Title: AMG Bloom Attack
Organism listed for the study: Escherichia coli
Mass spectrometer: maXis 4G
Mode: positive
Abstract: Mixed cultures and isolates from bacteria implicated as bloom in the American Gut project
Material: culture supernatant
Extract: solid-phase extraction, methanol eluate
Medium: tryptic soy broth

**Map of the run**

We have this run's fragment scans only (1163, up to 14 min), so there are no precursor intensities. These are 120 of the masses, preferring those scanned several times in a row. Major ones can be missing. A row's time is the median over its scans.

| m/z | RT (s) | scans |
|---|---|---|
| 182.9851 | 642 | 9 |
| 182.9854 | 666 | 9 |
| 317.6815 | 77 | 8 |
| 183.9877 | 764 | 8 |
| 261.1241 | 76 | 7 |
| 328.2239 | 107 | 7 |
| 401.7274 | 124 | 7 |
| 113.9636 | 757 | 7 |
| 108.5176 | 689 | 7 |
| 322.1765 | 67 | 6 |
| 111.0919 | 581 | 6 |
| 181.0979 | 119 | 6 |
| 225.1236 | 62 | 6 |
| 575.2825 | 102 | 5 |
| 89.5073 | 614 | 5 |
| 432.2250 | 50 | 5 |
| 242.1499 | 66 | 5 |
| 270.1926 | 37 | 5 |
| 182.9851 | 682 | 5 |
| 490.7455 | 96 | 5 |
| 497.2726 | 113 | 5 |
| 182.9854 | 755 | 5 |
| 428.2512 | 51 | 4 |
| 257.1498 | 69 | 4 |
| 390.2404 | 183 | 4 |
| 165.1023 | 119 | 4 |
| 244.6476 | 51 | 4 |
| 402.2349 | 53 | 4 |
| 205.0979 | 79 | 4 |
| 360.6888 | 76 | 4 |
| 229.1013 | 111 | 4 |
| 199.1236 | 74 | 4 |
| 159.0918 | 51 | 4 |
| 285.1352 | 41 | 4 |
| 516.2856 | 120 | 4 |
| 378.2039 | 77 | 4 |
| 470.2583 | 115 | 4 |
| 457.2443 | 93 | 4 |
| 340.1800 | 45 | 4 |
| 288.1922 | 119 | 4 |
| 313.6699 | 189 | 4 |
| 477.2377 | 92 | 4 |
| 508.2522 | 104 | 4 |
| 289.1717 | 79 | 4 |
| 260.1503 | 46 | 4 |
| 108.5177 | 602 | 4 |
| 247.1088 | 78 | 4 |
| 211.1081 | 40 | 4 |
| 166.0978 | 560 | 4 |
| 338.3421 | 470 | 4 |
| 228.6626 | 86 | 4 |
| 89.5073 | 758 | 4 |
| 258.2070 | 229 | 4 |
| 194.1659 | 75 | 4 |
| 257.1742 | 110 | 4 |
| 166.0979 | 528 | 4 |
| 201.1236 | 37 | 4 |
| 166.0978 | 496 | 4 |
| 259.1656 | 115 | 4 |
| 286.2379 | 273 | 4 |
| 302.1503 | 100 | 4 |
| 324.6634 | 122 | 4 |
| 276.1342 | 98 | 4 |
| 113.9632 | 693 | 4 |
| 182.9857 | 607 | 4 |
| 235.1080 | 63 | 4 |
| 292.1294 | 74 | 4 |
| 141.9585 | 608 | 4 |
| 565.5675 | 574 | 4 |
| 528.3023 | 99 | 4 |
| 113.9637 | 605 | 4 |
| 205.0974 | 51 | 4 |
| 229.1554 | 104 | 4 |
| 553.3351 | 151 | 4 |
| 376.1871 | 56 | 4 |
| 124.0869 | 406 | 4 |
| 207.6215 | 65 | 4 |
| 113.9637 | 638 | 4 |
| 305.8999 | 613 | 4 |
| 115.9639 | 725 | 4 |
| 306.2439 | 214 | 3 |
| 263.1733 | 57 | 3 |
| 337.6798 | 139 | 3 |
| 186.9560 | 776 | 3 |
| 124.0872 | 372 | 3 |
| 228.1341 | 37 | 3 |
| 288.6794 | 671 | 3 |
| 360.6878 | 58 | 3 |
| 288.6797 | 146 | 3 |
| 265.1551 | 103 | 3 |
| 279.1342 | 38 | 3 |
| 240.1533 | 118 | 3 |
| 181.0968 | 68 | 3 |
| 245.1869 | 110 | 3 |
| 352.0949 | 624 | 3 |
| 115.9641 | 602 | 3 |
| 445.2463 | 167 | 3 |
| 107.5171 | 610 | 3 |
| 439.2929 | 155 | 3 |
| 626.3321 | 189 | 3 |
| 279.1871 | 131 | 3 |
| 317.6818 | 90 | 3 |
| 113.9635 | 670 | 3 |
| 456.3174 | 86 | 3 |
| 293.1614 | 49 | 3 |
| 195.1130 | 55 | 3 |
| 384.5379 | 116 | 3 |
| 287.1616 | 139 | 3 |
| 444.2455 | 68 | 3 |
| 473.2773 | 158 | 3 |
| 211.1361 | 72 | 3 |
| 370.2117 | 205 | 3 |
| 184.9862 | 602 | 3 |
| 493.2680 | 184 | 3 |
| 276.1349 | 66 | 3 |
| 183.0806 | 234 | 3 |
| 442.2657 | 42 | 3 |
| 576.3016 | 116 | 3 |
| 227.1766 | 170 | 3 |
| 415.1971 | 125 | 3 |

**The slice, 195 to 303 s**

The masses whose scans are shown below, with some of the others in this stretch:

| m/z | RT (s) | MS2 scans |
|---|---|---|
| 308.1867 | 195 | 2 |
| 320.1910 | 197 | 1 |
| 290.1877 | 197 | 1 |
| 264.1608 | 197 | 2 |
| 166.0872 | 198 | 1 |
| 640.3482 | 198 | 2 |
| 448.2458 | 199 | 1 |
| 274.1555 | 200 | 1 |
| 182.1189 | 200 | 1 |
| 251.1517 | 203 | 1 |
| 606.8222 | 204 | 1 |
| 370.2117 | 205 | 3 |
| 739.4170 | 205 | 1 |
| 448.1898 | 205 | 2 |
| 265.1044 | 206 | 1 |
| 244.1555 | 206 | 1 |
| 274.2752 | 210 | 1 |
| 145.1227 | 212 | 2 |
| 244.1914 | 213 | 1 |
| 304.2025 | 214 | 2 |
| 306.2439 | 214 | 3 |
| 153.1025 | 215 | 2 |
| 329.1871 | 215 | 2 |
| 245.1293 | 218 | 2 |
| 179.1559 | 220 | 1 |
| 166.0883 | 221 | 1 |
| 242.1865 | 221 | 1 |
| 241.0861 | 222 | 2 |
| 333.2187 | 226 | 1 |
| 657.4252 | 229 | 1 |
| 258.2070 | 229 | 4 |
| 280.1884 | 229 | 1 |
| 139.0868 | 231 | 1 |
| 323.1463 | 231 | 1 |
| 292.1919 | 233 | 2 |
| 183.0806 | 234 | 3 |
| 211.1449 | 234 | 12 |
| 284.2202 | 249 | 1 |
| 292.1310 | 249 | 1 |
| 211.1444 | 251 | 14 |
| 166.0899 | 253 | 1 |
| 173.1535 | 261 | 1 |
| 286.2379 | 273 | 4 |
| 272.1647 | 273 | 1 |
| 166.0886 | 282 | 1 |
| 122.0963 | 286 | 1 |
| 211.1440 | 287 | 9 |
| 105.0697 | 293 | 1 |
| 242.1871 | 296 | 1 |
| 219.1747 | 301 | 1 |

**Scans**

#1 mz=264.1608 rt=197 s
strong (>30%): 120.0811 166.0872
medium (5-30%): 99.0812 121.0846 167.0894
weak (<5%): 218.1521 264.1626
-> Phe-C6:0, C15H21NO3, [M+H]+, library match (level 2). SMILES CCCCCC(=O)NC(Cc1ccccc1)C(=O)O.
Fragment ions:
218.1521: C14H20NO+ (loss of CH2O2)
166.0872: C9H12NO2+ (*NC(Cc1ccccc1)C(=O)O)
120.0811: C8H10N+ phenylalanine immonium
99.0812: C6H11O+ (*C(=O)CCCCC)

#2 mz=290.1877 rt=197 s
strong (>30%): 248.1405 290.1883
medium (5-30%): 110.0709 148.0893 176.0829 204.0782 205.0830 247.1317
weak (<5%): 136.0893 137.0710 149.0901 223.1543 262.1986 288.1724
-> The ion is C16H24N3O2+.
Fragment ions:
290.1883: precursor
248.1405: C13H18N3O2+ (loss of C3H6)
204.0782: C10H10N3O2+ (loss of C6H14)
137.0710: C7H9N2O+
110.0709: C5H8N3+

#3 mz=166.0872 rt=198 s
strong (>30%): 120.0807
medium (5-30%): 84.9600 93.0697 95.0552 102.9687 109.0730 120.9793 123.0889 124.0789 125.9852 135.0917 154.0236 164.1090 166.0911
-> Ion C9H12NO2+, likely [M+H]+ of C9H11NO2; structure open.
Fragment ions:
120.0807: C8H10N+ (loss of CH2O2)
93.0697: C7H9+ (loss of C2H3NO2)
Possible structures for C9H8O2 [M+NH4]+ (probability):
0.16 Cinnamic acid, O=C(O)C=Cc1ccccc1
0.84 not listed

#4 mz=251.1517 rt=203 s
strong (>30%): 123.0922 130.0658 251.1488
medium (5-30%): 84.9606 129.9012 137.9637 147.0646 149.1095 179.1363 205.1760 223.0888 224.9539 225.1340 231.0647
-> By mass alone: 130.0658 C9H8N+, 123.0922 C7H11N2+. Commonly read as 130.0658 (indole methylene), though other structures fit.

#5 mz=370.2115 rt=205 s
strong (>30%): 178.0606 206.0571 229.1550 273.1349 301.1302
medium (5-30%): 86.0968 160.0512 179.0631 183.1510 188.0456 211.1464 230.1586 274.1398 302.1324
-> Best ion formula, uncertain: C21H28N3O3+. This ion alone may not settle the call.
Fragment ions:
229.1550: C11H21N2O3+
211.1464: C16H19+
206.0571: C9H8N3O3+
188.0456: C9H6N3O2+
178.0606: C8H8N3O2+
160.0512: C8H6N3O+
86.0968: C5H12N+

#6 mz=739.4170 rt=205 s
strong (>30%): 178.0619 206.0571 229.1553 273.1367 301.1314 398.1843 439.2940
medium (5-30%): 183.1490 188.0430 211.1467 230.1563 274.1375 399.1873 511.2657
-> Ion C37H55N8O8+, likely [M+H]+ of C37H54N8O8; structure open.
Fragment ions:
229.1553: C11H21N2O3+
211.1467: C16H19+
183.1490: C10H19N2O+
178.0619: C8H8N3O2+

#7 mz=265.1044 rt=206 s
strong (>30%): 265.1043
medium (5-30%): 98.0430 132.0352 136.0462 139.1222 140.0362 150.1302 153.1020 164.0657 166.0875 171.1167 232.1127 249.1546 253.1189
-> Best ion formula, uncertain: C12H18NaO5+. This ion alone may not settle the call. Some main peaks are unassigned, so the spectrum may be mixed.

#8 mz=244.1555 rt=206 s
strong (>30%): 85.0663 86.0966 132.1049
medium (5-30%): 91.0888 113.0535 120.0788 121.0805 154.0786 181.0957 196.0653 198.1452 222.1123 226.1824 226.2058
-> Best ion formula, uncertain: C12H22NO4+. Likely class: Carboxylic acids and derivatives.
Fragment ions:
86.0966: C5H12N+
85.0663: C5H9O+

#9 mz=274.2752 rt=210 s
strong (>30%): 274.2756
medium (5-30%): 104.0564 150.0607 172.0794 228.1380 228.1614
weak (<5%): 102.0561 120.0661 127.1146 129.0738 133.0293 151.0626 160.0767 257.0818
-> Best ion formula, uncertain: C16H36NO2+. A better scan would help confirm this.

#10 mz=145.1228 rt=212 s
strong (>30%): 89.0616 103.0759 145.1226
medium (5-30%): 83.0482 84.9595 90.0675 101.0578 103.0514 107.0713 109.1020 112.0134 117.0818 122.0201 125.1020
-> Ion C8H17O2+, likely [M+H]+ of C8H16O2; structure open.

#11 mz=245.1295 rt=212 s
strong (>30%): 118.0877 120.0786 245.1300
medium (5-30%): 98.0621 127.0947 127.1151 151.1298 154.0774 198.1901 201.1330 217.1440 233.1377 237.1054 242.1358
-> The ion is C14H17N2O2+. A better scan would help confirm this. Some main peaks are unassigned, so the spectrum may be mixed.

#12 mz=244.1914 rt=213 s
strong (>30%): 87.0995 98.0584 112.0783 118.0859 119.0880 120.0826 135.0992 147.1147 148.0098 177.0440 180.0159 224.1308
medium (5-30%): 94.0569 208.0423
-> Best ion formula, uncertain: C13H26NO3+. Some main peaks are unassigned, so the spectrum may be mixed.

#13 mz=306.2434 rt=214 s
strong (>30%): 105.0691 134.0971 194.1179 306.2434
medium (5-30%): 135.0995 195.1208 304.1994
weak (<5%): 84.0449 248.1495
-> The ion is C19H32NO2+.
Fragment ions:
306.2434: precursor
194.1179: C11H16NO2+
134.0971: C9H12N+
105.0691: C8H9+

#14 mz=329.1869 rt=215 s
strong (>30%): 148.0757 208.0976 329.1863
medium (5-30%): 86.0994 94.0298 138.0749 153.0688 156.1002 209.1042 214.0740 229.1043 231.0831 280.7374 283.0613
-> Best ion formula, uncertain: C19H25N2O3+.
Fragment ions:
329.1863: precursor
208.0976: C11H14NO3+
156.1002: C8H14NO2+
153.0688: C12H9+
148.0757: C9H10NO+
94.0298: C5H4NO+

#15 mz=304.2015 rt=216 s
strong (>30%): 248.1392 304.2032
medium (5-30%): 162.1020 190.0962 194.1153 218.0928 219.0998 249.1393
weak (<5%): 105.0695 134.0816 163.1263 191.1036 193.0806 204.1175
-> Best ion formula, uncertain: C17H26N3O2+. A better scan would help confirm this.
Fragment ions:
304.2032: precursor
248.1392: C13H18N3O2+ (loss of C4H8)
218.0928: C11H12N3O2+ (loss of C6H14)
194.1153: C11H16NO2+
190.0962: C10H12N3O+
162.1020: C9H12N3+
105.0695: C8H9+

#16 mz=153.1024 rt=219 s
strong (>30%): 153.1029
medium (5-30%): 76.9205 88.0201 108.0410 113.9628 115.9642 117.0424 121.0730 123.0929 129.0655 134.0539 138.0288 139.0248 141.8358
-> Best ion formula, uncertain: C8H13N2O+. A better scan would help confirm this. Some main peaks are unassigned, so the spectrum may be mixed.

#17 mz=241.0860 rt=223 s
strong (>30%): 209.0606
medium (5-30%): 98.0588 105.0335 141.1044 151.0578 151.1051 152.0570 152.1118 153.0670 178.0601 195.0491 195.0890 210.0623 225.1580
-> Ion C15H13O3+, likely [M+H]+ of C15H12O3; structure open. A better scan would help confirm this.
Fragment ions:
209.0606: C14H9O2+ (loss of CH4O)
105.0335: C7H5O+
Possible structures for C15H12O3 [M+H]+ (probability):
0.28 Methyl 2-benzoylbenzoate, COC(=O)c1ccccc1C(=O)c1ccccc1
0.72 not listed

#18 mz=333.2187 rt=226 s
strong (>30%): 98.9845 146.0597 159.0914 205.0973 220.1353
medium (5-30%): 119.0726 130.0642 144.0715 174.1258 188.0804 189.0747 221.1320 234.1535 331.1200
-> Best ion formula, uncertain: C19H29N2O3+. A better scan would help confirm this.

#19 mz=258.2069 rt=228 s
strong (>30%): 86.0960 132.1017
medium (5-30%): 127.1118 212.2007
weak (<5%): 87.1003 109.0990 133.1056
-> Ion C14H28NO3+, likely [M+H]+ of C14H27NO3; structure open. Likely class: Carboxylic acids and derivatives.
Fragment ions:
212.2007: C13H26NO+ (loss of CH2O2)
132.1017: C6H14NO2+
127.1118: C8H15O+
86.0960: C5H12N+
Possible structures for C14H27NO3 [M+H]+ (probability):
0.14 Leu-C8:0, CCCCCCCC(=O)NC(CC(C)C)C(=O)O
0.06 3-methyl-2-(octanoylamino)pentanoic acid, CCCCCCCC(=O)NC(C(=O)O)C(C)CC (in silico)
0.80 not listed

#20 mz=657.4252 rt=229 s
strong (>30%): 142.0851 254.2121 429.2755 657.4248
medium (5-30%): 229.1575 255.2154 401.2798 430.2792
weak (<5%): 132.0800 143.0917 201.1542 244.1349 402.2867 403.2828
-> Best ion formula, uncertain: C36H57N4O7+.
Fragment ions:
657.4248: precursor
429.2755: C25H37N2O4+
254.2121: C15H28NO2+
229.1575: C16H21O+
142.0851: C7H12NO2+

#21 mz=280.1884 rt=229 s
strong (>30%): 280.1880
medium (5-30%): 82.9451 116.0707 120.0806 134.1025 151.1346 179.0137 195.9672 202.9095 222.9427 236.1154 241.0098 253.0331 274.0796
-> Appears at about the same time as scan 19, and together they fit one molecule, C14H27NO3, as [M+H]+ there and [M+Na]+ here. So this ion is probably C14H27NNaO3+.

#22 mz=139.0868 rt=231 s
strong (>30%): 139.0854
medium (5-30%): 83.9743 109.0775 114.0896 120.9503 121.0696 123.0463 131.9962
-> The ion is C7H11N2O+. A better scan would help confirm this.

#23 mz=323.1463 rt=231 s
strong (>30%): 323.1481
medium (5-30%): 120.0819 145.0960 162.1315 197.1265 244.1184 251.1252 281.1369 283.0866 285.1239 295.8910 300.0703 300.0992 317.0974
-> Losses from the precursor: C2H2O to 281.1369. By mass alone: 145.0960 C6H13N2O2+.

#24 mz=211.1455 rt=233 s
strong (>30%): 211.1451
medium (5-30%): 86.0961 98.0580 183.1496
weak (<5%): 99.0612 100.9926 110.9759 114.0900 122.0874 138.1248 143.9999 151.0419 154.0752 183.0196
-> Best ion formula, uncertain: C11H19N2O2+.

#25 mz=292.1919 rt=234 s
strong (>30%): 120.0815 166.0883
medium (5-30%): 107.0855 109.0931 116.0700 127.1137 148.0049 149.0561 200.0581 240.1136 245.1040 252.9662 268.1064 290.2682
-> Likely Phe-C8:0, CCCCCCCC(=O)NC(Cc1ccccc1)C(=O)O or a close isomer (C17H25NO3, [M+H]+). Some main peaks are unassigned, so the spectrum may be mixed.

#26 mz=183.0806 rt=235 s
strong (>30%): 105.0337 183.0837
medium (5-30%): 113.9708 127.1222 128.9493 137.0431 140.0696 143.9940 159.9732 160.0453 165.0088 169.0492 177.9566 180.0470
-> Losses from the precursor: C6H6 to 105.0337.

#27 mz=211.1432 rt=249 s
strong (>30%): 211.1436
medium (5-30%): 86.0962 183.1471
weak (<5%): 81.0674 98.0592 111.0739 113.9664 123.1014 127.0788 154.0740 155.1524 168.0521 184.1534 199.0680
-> The ion is C11H19N2O2+. A better scan would help confirm this.
Fragment ions:
211.1436: precursor
183.1471: C10H19N2O+ (loss of CO)
155.1524: C9H19N2+ (loss of C2O2)
98.0592: C5H8NO+
86.0962: C5H12N+
Possible structures for C11H18N2O2 [M+H]+ (probability):
0.31 Cyclo(proline-leucine), CC(C)CC1NC(=O)C2CCCN2C1=O
0.03 CCCCC1NC(=O)C2CCCN2C1=O
0.66 not listed

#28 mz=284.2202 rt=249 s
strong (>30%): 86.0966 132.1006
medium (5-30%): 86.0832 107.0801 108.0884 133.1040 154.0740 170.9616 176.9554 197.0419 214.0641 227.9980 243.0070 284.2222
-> Best ion formula, uncertain: C16H30NO3+.
Fragment ions:
284.2222: precursor
132.1006: C6H14NO2+
86.0966: C5H12N+

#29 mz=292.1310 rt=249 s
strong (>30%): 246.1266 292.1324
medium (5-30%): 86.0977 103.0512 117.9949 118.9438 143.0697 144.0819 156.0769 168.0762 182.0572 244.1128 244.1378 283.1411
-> Best ion formula, uncertain: C19H18NO2+. A better scan would help confirm this.

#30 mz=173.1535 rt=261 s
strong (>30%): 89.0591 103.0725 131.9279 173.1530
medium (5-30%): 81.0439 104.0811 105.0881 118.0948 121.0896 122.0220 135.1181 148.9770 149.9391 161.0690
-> Ion C10H21O2+, likely [M+H]+ of C10H20O2; structure open. Some main peaks are unassigned, so the spectrum may be mixed.

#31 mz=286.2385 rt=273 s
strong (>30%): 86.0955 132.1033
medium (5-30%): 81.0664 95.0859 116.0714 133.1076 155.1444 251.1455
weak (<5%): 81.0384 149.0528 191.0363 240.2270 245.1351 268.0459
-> Tentatively Leu-C10:0, CCCCCCCCCC(=O)NC(CC(C)C)C(=O)O or a related isomer (C16H31NO3, [M+H]+). A better scan would help confirm this.
Fragment ions:
155.1444: C10H19O+
132.1033: C6H14NO2+
116.0714: C5H10NO2+
95.0859: C7H11+
86.0955: C5H12N+
Possible structures for C16H31NO3 [M+H]+ (probability):
0.16 Leu-C10:0, CCCCCCCCCC(=O)NC(CC(C)C)C(=O)O
0.09 2-(decanoylamino)hexanoic acid, CCCCCCCCCC(=O)NC(CCCC)C(=O)O
0.05 2-(decanoylamino)-3-methylpentanoic acid, CCCCCCCCCC(=O)NC(C(=O)O)C(C)CC (in silico)
0.70 not listed

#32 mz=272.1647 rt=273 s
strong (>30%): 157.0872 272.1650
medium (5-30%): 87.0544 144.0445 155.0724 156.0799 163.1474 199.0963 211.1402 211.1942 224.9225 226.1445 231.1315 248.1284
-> Best ion formula, uncertain: C17H22NO2+.
Fragment ions:
272.1650: precursor
163.1474: C12H19+
156.0799: C11H10N+
144.0445: C9H6NO+

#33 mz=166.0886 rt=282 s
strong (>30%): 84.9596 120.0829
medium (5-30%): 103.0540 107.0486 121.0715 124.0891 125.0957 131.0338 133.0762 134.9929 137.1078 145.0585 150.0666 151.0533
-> Losses from the precursor: CH2O2 to 120.0829.

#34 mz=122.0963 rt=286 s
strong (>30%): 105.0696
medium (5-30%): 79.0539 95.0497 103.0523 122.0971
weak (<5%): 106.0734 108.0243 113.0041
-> The ion is C8H12N+. Likely class: Benzene and substituted derivatives. A better scan would help confirm this.
Fragment ions:
122.0971: precursor
105.0696: C8H9+ (loss of NH3)
79.0539: C6H7+ (loss of C2H5N)

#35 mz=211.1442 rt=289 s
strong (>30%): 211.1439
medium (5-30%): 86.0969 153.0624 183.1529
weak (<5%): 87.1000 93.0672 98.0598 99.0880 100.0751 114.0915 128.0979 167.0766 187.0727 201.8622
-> Best ion formula, uncertain: C11H19N2O2+.

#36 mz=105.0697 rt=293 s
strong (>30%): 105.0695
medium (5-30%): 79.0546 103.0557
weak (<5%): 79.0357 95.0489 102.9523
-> The ion is C8H9+.

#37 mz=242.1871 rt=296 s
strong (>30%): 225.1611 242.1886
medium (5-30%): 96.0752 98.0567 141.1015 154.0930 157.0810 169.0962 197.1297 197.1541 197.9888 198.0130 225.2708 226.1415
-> Ion C12H24N3O2+, likely [M+H]+ of C12H23N3O2; structure open. A better scan would help confirm this.
Fragment ions:
242.1886: precursor
225.1611: C12H21N2O2+ (loss of NH3)
197.1297: C10H17N2O2+ (loss of C2H7N)
169.0962: C8H13N2O2+ (loss of C4H11N)
141.1015: C7H13N2O+

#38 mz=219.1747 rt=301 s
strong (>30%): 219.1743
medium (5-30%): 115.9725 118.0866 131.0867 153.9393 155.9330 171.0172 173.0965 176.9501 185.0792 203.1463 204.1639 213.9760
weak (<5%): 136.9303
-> Best ion formula, uncertain: C15H23O+. A better scan would help confirm this.

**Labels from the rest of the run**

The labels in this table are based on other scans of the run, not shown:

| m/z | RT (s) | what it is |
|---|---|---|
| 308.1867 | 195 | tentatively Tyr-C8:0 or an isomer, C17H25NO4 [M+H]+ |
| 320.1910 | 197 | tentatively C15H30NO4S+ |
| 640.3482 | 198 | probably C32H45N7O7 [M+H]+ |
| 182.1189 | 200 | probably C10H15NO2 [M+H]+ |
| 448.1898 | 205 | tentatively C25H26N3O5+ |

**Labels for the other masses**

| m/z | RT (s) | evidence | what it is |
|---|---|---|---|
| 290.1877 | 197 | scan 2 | C16H24N3O2+ |
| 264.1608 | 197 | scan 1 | putatively Phe-C6:0, C15H21NO3 [M+H]+ |
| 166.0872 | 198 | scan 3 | probably C9H11NO2 [M+H]+ |
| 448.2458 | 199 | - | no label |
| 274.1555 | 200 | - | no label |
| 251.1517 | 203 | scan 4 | no label |
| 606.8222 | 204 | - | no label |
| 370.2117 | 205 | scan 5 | tentatively C21H28N3O3+ |
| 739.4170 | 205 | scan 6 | probably C37H54N8O8 [M+H]+ |
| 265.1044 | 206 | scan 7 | tentatively C12H18NaO5+ (the spectrum may be mixed) |
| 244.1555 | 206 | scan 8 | tentatively C12H22NO4+ |
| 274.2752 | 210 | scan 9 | tentatively C16H36NO2+ |
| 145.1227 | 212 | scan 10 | probably C8H16O2 [M+H]+ |
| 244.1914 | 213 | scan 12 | tentatively C13H26NO3+ (the spectrum may be mixed) |
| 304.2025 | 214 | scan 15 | tentatively C17H26N3O2+ |
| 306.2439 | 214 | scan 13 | C19H32NO2+ |
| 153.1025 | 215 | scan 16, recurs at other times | tentatively C8H13N2O+ (the spectrum may be mixed) (perhaps background, or a peak's tail) |
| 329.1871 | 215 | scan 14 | tentatively C19H25N2O3+ |
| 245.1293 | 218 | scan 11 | probably C14H17N2O2+ (the spectrum may be mixed) |
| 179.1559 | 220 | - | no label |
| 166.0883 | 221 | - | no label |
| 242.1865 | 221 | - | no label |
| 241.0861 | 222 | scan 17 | probably C15H12O3 [M+H]+ |
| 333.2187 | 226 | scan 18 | tentatively C19H29N2O3+ |
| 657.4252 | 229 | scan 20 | tentatively C36H57N4O7+ |
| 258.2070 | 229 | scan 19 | probably C14H27NO3 [M+H]+ |
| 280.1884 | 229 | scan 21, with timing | probably [M+Na]+ of the molecule that gives 258.2070 (C14H27NO3) |
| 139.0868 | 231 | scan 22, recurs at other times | probably C7H11N2O+ (perhaps background, or a peak's tail) |
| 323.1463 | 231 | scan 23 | no label |
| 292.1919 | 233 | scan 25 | likely Phe-C8:0 or an isomer, C17H25NO3 [M+H]+ (the spectrum may be mixed) |
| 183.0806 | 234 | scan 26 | no label |
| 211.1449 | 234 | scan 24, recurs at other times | tentatively C11H19N2O2+ (perhaps background, or a peak's tail) |
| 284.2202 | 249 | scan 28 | tentatively C16H30NO3+ |
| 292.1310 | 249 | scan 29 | tentatively C19H18NO2+ |
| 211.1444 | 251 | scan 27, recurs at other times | probably C11H19N2O2+ (perhaps background, or a peak's tail) |
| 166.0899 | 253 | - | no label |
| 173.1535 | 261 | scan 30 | probably C10H20O2 [M+H]+ (the spectrum may be mixed) |
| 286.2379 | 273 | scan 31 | tentatively Leu-C10:0 or an isomer, C16H31NO3 [M+H]+ |
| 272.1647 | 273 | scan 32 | tentatively C17H22NO2+ |
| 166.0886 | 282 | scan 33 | no label |
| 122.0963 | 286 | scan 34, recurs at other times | probably C8H12N+ (perhaps background, or a peak's tail) |
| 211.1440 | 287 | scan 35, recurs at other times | tentatively C11H19N2O2+ (perhaps background, or a peak's tail) |
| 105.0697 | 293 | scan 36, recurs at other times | probably C8H9+ (perhaps background, or a peak's tail) |
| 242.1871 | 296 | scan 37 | probably C12H23N3O2 [M+H]+ |
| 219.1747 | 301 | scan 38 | tentatively C15H23O+ |

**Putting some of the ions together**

- At 229 s, 2 masses probably come from one molecule, C14H27NO3: 258.2070 [M+H]+ and 280.1884 [M+Na]+.